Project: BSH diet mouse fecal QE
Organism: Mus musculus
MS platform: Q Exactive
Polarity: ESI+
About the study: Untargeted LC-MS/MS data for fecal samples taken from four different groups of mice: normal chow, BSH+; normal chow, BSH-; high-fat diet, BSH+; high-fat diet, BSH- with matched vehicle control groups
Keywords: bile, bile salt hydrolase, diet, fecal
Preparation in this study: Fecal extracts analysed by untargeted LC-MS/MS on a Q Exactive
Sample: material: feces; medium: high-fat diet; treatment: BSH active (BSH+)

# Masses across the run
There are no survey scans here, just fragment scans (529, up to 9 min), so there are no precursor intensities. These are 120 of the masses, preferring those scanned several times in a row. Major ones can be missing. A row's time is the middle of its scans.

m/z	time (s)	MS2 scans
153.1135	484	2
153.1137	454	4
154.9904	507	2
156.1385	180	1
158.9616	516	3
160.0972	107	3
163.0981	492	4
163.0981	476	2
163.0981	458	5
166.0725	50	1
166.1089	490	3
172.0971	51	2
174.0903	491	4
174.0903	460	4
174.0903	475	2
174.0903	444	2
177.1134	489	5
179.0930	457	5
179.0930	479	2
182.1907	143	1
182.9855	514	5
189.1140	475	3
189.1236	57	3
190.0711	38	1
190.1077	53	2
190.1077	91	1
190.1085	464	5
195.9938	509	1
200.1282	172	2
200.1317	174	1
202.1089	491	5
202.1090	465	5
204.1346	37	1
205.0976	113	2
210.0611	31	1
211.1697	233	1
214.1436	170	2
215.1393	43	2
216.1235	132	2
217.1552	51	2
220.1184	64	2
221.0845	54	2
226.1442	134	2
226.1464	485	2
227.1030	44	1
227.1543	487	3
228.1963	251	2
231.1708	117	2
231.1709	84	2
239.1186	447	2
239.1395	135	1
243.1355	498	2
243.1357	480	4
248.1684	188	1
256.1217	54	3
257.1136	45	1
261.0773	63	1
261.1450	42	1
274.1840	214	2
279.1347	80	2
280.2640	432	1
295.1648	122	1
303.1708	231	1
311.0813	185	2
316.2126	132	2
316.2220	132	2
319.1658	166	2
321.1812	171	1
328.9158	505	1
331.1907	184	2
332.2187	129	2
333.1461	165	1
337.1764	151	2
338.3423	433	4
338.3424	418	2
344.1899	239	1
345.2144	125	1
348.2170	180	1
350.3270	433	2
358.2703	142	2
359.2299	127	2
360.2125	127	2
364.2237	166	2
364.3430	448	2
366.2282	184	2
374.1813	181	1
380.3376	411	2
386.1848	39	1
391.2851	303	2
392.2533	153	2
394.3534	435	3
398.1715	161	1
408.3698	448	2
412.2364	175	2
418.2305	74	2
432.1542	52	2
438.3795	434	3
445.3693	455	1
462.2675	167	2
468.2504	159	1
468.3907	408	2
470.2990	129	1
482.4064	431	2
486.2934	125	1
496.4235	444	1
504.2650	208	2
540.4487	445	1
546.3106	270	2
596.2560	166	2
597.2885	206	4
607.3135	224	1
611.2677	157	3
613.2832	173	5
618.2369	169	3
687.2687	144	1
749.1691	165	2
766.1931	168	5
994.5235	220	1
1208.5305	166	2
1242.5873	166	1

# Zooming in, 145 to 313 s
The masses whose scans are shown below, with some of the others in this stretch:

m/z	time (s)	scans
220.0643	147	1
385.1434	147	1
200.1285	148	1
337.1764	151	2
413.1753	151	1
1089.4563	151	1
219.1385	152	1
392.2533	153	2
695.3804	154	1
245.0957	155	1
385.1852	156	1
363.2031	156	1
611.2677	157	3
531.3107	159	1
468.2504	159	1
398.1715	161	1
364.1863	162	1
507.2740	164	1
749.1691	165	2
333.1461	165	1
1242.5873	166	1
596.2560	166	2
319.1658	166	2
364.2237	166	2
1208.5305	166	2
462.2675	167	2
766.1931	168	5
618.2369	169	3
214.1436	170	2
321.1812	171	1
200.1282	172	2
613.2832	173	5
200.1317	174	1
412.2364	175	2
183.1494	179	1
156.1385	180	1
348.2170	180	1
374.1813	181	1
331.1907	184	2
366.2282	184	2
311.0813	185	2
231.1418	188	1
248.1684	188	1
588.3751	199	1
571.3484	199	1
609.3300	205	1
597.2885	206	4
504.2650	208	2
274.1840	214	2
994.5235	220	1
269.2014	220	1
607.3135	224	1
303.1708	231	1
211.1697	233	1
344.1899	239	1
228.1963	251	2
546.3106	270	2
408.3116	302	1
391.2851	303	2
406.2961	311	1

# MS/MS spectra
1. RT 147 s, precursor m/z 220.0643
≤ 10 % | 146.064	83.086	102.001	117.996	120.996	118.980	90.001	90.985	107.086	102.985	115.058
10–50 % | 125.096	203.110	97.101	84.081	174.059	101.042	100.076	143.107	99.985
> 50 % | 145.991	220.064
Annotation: Likely formula C8H13NO4S ([M+H]+, ion C8H14NO4S+). A better scan would help confirm this.
Peak assignments:
  83.086 C6H11+
  84.081 C5H10N+
  90.001 C2H4NOS+
  90.985 C2H3O2S+
  97.101 C7H13+
  99.985 C3H2NOS+
  100.076 C5H10NO+
  101.042 C5H9S+
  102.001 C3H4NOS+
  107.086 C8H11+
  117.996 C3H4NO2S+
  118.980 C3H3O3S+
  120.996 C3H5O3S+
  125.096 C8H13O+
  145.991 C4H4NO3S+
  146.064 C6H12NOS+
  174.059 C7H12NO2S+
  220.064 precursor

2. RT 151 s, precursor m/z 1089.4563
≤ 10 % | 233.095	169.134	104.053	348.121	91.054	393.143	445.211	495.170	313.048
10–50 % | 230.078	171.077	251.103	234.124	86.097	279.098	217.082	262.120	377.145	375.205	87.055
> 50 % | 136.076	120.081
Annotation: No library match. Formula: undetermined. Low-mass fragments fit 171.077 C7H11N2O3+, 169.134 C9H17N2O+, 136.076 C8H10NO+, 120.081 C8H10N+, 91.054 C7H7+, 87.055 C3H7N2O+, 86.097 C5H12N+. Often a marker: 136.076 (tyrosine immonium), 120.081 (phenylalanine immonium), 86.097 (leucine or isoleucine immonium); isomers are possible.

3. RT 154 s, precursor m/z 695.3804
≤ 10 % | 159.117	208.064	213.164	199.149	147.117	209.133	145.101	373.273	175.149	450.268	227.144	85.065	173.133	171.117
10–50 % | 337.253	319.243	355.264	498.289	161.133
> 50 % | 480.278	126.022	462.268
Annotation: Likely formula C32H55NO12S ([M+NH4]+, ion C32H59N2O12S+). Likely class: Steroids and steroid derivatives.
Peak assignments:
  126.022 C2H8NO3S+
  145.101 C11H13+
  147.117 C11H15+
  159.117 C12H15+
  161.133 C12H17+
  208.064 C7H14NO4S+
  213.164 C16H21+
  355.264 C24H35O2+
  498.289 C26H44NO6S+

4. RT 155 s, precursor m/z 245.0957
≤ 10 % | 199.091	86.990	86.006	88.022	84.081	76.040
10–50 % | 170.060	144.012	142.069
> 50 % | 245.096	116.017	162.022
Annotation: Likely formula C10H16N2O3S ([M+H]+, ion C10H17N2O3S+). Likely class: Carboxylic acids and derivatives.
Peak assignments:
  86.006 C3H4NS+
  86.990 C3H3OS+
  116.017 C4H6NOS+
  142.069 C7H12NS+
  144.012 C5H6NO2S+
  162.022 C5H8NO3S+
  199.091 C9H15N2OS+
  245.096 precursor

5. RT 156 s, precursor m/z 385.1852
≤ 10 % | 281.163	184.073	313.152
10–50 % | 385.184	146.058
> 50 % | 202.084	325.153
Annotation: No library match. Candidate ion formulas, none certain: C18H26N4NaO4+, score 0.12.

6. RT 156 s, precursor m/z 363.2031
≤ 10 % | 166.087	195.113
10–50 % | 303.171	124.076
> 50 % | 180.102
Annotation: Best ion formula, uncertain: C18H27N4O4+.
Peak assignments:
  124.076 C7H10NO+
  166.087 C9H12NO2+
  180.102 C10H14NO2+
  303.171 C17H23N2O3+

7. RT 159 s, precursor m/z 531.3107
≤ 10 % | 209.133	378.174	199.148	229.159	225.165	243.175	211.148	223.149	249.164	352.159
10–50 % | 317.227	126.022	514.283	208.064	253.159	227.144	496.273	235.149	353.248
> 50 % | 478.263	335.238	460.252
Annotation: Likely formula C26H43NO7S ([M+NH4]+, ion C26H47N2O7S+). Likely class: Steroids and steroid derivatives.
Candidates for C26H43NO7S [M+NH4]+, with the chance of each:
  0.44 7-oxo-taurodeoxycholate, CC(CCC(=O)NCCS(=O)(=O)O)C1CCC2C3C(=O)CC4CC(O)CCC4(C)C3CC(O)C12C
  0.56 none of these
Peak assignments:
  126.022 C2H8NO3S+
  199.148 C15H19+
  208.064 C7H14NO4S+
  225.165 C17H21+
  227.144 C16H19O+
  229.159 C16H21O+
  460.252 C26H38NO4S+
  478.263 C26H40NO5S+
  496.273 C26H42NO6S+
  514.283 C26H44NO7S+

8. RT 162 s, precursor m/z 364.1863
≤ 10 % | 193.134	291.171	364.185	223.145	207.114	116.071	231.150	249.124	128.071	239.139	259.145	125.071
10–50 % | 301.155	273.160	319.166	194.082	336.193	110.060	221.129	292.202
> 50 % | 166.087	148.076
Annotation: Best ion formula, uncertain: C18H26N3O5+. A better scan would help confirm this.
Peak assignments:
  110.060 C6H8NO+
  116.071 C5H10NO2+
  148.076 C9H10NO+
  166.087 C9H12NO2+
  193.134 C11H17N2O+
  194.082 C10H12NO3+
  207.114 C11H15N2O2+
  221.129 C12H17N2O2+
  223.145 C12H19N2O2+
  231.150 C14H19N2O+
  249.124 C13H17N2O3+
  273.160 C16H21N2O2+
  291.171 C16H23N2O3+
  292.202 C16H26N3O2+
  301.155 C17H21N2O3+
  319.166 C17H23N2O4+
  336.193 C17H26N3O4+
  364.185 precursor

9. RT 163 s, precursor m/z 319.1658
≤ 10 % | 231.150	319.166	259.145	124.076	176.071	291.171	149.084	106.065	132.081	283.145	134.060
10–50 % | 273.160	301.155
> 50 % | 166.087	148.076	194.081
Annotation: Ion formula C17H23N2O4+; adduct and structure open.
Peak assignments:
  124.076 C7H10NO+
  148.076 C9H10NO+
  166.087 C9H12NO2+
  194.081 C10H12NO3+
  231.150 C14H19N2O+
  259.145 C15H19N2O2+
  273.160 C16H21N2O2+
  301.155 C17H21N2O3+
  319.166 precursor

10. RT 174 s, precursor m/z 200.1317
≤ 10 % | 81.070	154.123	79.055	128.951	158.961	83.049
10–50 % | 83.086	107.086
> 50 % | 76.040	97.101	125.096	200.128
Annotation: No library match. Formula: undetermined.

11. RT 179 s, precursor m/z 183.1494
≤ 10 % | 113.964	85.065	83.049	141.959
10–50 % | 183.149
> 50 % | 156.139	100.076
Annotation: Ion formula C10H19N2O+; adduct and structure open.
Peak assignments:
  83.049 C5H7O+
  85.065 C5H9O+
  100.076 C5H10NO+
  156.139 C9H18NO+
  183.149 precursor

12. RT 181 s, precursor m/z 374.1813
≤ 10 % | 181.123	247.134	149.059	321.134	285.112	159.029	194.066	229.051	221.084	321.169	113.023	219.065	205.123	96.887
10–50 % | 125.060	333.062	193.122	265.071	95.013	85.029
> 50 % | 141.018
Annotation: Best ion formula, uncertain: C17H28NO8+.
Peak assignments:
  85.029 C4H5O2+
  95.013 C5H3O2+
  113.023 C5H5O3+
  125.060 C7H9O2+
  141.018 C6H5O4+
  149.059 C9H9O2+
  159.029 C6H7O5+
  181.123 C11H17O2+
  193.122 C12H17O2+
  194.066 C6H12NO6+
  205.123 C13H17O2+
  247.134 C15H19O3+
  285.112 C17H17O4+
  321.134 C17H21O6+

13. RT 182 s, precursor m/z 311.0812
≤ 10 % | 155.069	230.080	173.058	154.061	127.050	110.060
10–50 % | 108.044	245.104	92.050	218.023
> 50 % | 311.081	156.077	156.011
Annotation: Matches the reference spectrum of Sulfadimethoxine. Formula C12H14N4O4S, ion [M+H]+, structure COc1cc(NS(=O)(=O)c2ccc(N)cc2)nc(OC)n1. Regioisomers cannot be ruled out by MS2.
Peak assignments:
  92.050 C6H6N+ from *c1ccc(N)cc1
  108.044 C6H6NO+
  110.060 C6H8NO+
  127.050 C5H7N2O2+
  154.061 C6H8N3O2+ from *Nc1cc(OC)nc(OC)n1
  156.011 C6H6NO2S+ from *S(=O)(=O)c1ccc(N)cc1
  156.077 C6H10N3O2+ from *Nc1cc(OC)nc(OC)n1
  218.023 C6H8N3O4S+ from *S(=O)(=O)Nc1cc(OC)nc(OC)n1
  245.104 C12H13N4O2+
  311.081 precursor

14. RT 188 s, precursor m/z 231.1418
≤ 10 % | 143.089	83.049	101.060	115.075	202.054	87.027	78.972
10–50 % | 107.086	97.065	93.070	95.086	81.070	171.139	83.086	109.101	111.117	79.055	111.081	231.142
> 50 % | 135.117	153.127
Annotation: Best ion formula, uncertain: C12H23O2S+.
Candidates for C12H24O3S [M+H-H2O]+, with the chance of each:
  0.10 O=C(CCCCCCCCCO)OCCS (in silico)
  0.90 none of these
Peak assignments:
  79.055 C6H7+
  81.070 C6H9+
  83.049 C5H7O+
  83.086 C6H11+
  93.070 C7H9+
  95.086 C7H11+
  97.065 C6H9O+
  101.060 C5H9O2+
  107.086 C8H11+
  109.101 C8H13+
  111.081 C7H11O+
  111.117 C8H15+
  135.117 C10H15+
  143.089 C8H15S+
  153.127 C10H17O+
  171.139 C10H19O2+
  231.142 precursor

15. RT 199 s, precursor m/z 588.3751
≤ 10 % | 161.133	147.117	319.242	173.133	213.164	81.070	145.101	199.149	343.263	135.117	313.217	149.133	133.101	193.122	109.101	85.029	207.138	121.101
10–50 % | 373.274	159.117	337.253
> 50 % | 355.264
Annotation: Likely formula C30H50O10 ([M+NH4]+, ion C30H54NO10+). Some main peaks are unassigned, so the spectrum may be mixed.

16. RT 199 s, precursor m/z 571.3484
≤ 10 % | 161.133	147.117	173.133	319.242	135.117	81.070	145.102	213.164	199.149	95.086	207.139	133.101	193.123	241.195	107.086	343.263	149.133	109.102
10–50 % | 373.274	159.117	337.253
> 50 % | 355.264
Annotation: Elutes with scan 15, and the two masses fit one molecule, C30H50O10, as [M+NH4]+ there and [M+H]+ here. The ion is then C30H51O10+.

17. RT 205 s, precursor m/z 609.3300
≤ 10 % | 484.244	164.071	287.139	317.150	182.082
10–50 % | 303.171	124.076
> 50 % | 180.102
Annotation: Likely formula C33H44N4O7 ([M+H]+, ion C33H45N4O7+). Likely class: Tetrapyrroles and derivatives.
Peak assignments:
  124.076 C7H10NO+
  164.071 C9H10NO2+
  180.102 C10H14NO2+
  303.171 C17H23N2O3+
  484.244 C26H34N3O6+

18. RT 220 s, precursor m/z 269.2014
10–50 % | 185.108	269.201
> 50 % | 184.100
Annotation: Neutral formula C18H24N2 ([M+H]+); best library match 6PPD, SMILES CC(C)CC(C)Nc1ccc(Nc2ccccc2)cc1.
Peak assignments:
  184.100 C12H12N2+•
  185.108 C12H13N2+
  269.201 precursor

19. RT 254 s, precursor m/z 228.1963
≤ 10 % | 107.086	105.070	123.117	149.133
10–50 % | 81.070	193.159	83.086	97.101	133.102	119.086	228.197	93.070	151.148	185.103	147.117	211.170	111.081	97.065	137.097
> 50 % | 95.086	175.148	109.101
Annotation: Ion formula C13H26NO2+; adduct and structure open. Likely class: Fatty Acyls.
Peak assignments:
  81.070 C6H9+
  83.086 C6H11+
  93.070 C7H9+
  95.086 C7H11+
  97.065 C6H9O+
  97.101 C7H13+
  105.070 C8H9+
  107.086 C8H11+
  109.101 C8H13+
  111.081 C7H11O+
  119.086 C9H11+
  123.117 C9H15+
  133.102 C10H13+
  147.117 C11H15+
  149.133 C11H17+
  151.148 C11H19+
  175.148 C13H19+
  193.159 C13H21O+
  211.170 C13H23O2+
  228.197 precursor

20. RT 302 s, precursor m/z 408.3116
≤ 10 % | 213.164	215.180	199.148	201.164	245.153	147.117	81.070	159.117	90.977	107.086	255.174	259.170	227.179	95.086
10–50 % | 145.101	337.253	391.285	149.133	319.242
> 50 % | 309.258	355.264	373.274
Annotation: [M+NH4]+ of C24H38O4. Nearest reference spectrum 12-Ketolithocholic acid, CC(CCC(=O)O)C1CCC2C3CCC4CC(O)CCC4(C)C3CC(=O)C12C; the fit is partial, so an isomer is as likely. Compound class: Lipids and lipid-like molecules / Steroids and steroid derivatives.
Peak assignments:
  81.070 C6H9+
  95.086 C7H11+
  107.086 C8H11+
  145.101 C11H13+
  147.117 C11H15+
  149.133 C11H17+
  159.117 C12H15+
  199.148 C15H19+
  201.164 C15H21+
  213.164 C16H21+
  215.180 C16H23+
  309.258 C23H33+
  337.253 C24H33O+
  355.264 C24H35O2+
  373.274 C24H37O3+
  391.285 C24H39O4+

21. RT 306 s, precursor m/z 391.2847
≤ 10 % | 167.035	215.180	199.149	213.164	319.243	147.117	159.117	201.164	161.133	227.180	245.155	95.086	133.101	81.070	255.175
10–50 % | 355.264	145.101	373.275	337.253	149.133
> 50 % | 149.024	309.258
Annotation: Comes out with scan 20, and together they fit one molecule, C24H38O4, as [M+NH4]+ there and [M+H]+ here. Level 2: 12-Ketolithocholic acid | C24H38O4 | [M+H]+ | CC(CCC(=O)O)C1CCC2C3CCC4CC(O)CCC4(C)C3CC(=O)C12C.
Peak assignments:
  81.070 C6H9+
  95.086 C7H11+
  133.101 C10H13+
  145.101 C11H13+
  147.117 C11H15+
  149.024 C8H5O3+
  149.133 C11H17+
  159.117 C12H15+
  161.133 C12H17+
  167.035 C8H7O4+
  199.149 C15H19+
  201.164 C15H21+
  213.164 C16H21+
  215.180 C16H23+
  227.180 C17H23+
  309.258 C23H33+
  319.243 C24H31+
  337.253 C24H33O+
  355.264 C24H35O2+
  373.275 C24H37O3+

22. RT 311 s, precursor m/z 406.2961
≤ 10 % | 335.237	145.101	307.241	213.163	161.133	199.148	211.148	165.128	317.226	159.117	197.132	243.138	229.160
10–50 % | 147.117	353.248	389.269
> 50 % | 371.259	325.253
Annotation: Ion formula C24H40NO4+; adduct and structure open. Likely class: Steroids and steroid derivatives.
Peak assignments:
  145.101 C11H13+
  147.117 C11H15+
  213.163 C16H21+
  325.253 C23H33O+
  335.237 C24H31O+
  353.248 C24H33O2+
  371.259 C24H35O3+
  389.269 C24H37O4+

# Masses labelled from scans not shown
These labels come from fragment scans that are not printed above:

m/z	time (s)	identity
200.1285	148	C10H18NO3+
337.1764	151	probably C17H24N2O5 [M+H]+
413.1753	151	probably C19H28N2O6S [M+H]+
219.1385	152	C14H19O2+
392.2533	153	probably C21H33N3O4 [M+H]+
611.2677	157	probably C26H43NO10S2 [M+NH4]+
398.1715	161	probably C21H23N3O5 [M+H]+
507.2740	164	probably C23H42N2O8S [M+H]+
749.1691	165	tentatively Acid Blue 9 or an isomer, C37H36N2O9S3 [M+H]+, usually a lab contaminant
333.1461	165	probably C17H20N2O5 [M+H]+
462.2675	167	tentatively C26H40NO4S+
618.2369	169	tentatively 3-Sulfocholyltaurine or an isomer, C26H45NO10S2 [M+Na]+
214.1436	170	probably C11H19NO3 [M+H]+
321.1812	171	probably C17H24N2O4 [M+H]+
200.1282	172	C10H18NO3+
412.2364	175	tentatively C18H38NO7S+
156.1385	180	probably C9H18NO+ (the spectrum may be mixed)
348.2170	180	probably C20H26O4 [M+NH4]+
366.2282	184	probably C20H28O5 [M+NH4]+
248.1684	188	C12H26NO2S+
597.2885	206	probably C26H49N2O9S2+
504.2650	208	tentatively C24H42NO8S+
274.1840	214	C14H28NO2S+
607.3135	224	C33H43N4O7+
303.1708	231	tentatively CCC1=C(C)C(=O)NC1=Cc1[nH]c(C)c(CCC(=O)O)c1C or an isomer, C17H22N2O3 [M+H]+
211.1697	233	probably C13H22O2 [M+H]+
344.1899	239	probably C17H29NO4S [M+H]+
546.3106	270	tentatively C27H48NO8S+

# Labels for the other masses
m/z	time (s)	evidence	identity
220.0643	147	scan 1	probably C8H13NO4S [M+H]+
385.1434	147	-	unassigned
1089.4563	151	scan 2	unassigned
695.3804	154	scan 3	probably C32H55NO12S [M+NH4]+
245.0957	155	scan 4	probably C10H16N2O3S [M+H]+
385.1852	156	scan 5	unassigned
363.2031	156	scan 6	tentatively C18H27N4O4+
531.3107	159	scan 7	probably C26H43NO7S [M+NH4]+
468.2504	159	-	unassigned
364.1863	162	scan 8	tentatively C18H26N3O5+
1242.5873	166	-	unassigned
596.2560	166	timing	probably [M+H]+ of the molecule that gives 618.2369 (tentatively 3-Sulfocholyltaurine or an isomer)
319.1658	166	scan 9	C17H23N2O4+
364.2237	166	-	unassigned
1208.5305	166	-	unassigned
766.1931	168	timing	probably [M+NH4]+ of the molecule that gives 749.1691 (tentatively Acid Blue 9 or an isomer), usually a lab contaminant
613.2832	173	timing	probably [M+NH4]+ of the molecule that gives 618.2369 (tentatively 3-Sulfocholyltaurine or an isomer)
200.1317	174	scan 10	unassigned
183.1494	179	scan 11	C10H19N2O+
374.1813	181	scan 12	tentatively C17H28NO8+
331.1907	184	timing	probably [M+H-H2O]+ of the molecule that gives 366.2282 (C20H28O5)
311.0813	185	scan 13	putatively Sulfadimethoxine, C12H14N4O4S [M+H]+, often an added standard
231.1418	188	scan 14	tentatively C12H23O2S+
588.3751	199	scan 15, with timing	probably [M+NH4]+ of the molecule that gives 571.3484 (C30H50O10)
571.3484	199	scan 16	probably C30H50O10 [M+H]+ (the spectrum may be mixed)
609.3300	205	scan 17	probably C33H44N4O7 [M+H]+
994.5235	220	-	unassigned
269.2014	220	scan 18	putatively 6PPD, C18H24N2 [M+H]+, usually a lab contaminant
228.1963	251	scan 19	C13H26NO2+
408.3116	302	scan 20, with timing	probably [M+NH4]+ of the molecule that gives 391.2851 (putatively 12-Ketolithocholic acid)
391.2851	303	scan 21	putatively 12-Ketolithocholic acid, C24H38O4 [M+H]+
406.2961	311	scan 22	C24H40NO4+

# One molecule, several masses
- At 165 s, 2 masses probably come from one molecule, tentatively Acid Blue 9 or an isomer (C37H36N2O9S3), usually a lab contaminant: 749.1691 [M+H]+ and 766.1931 [M+NH4]+.
- At 169 s, 3 masses probably come from one molecule, tentatively 3-Sulfocholyltaurine or an isomer (C26H45NO10S2): 618.2369 [M+Na]+, 596.2560 [M+H]+ and 613.2832 [M+NH4]+.
- At 184 s, 2 masses probably come from one molecule, C20H28O5: 366.2282 [M+NH4]+ and 331.1907 [M+H-H2O]+.
- At 199 s, 2 masses probably come from one molecule, C30H50O10: 571.3484 [M+H]+ and 588.3751 [M+NH4]+.
- At 303 s, 2 masses probably come from one molecule, putatively 12-Ketolithocholic acid (C24H38O4): 391.2851 [M+H]+ and 408.3116 [M+NH4]+.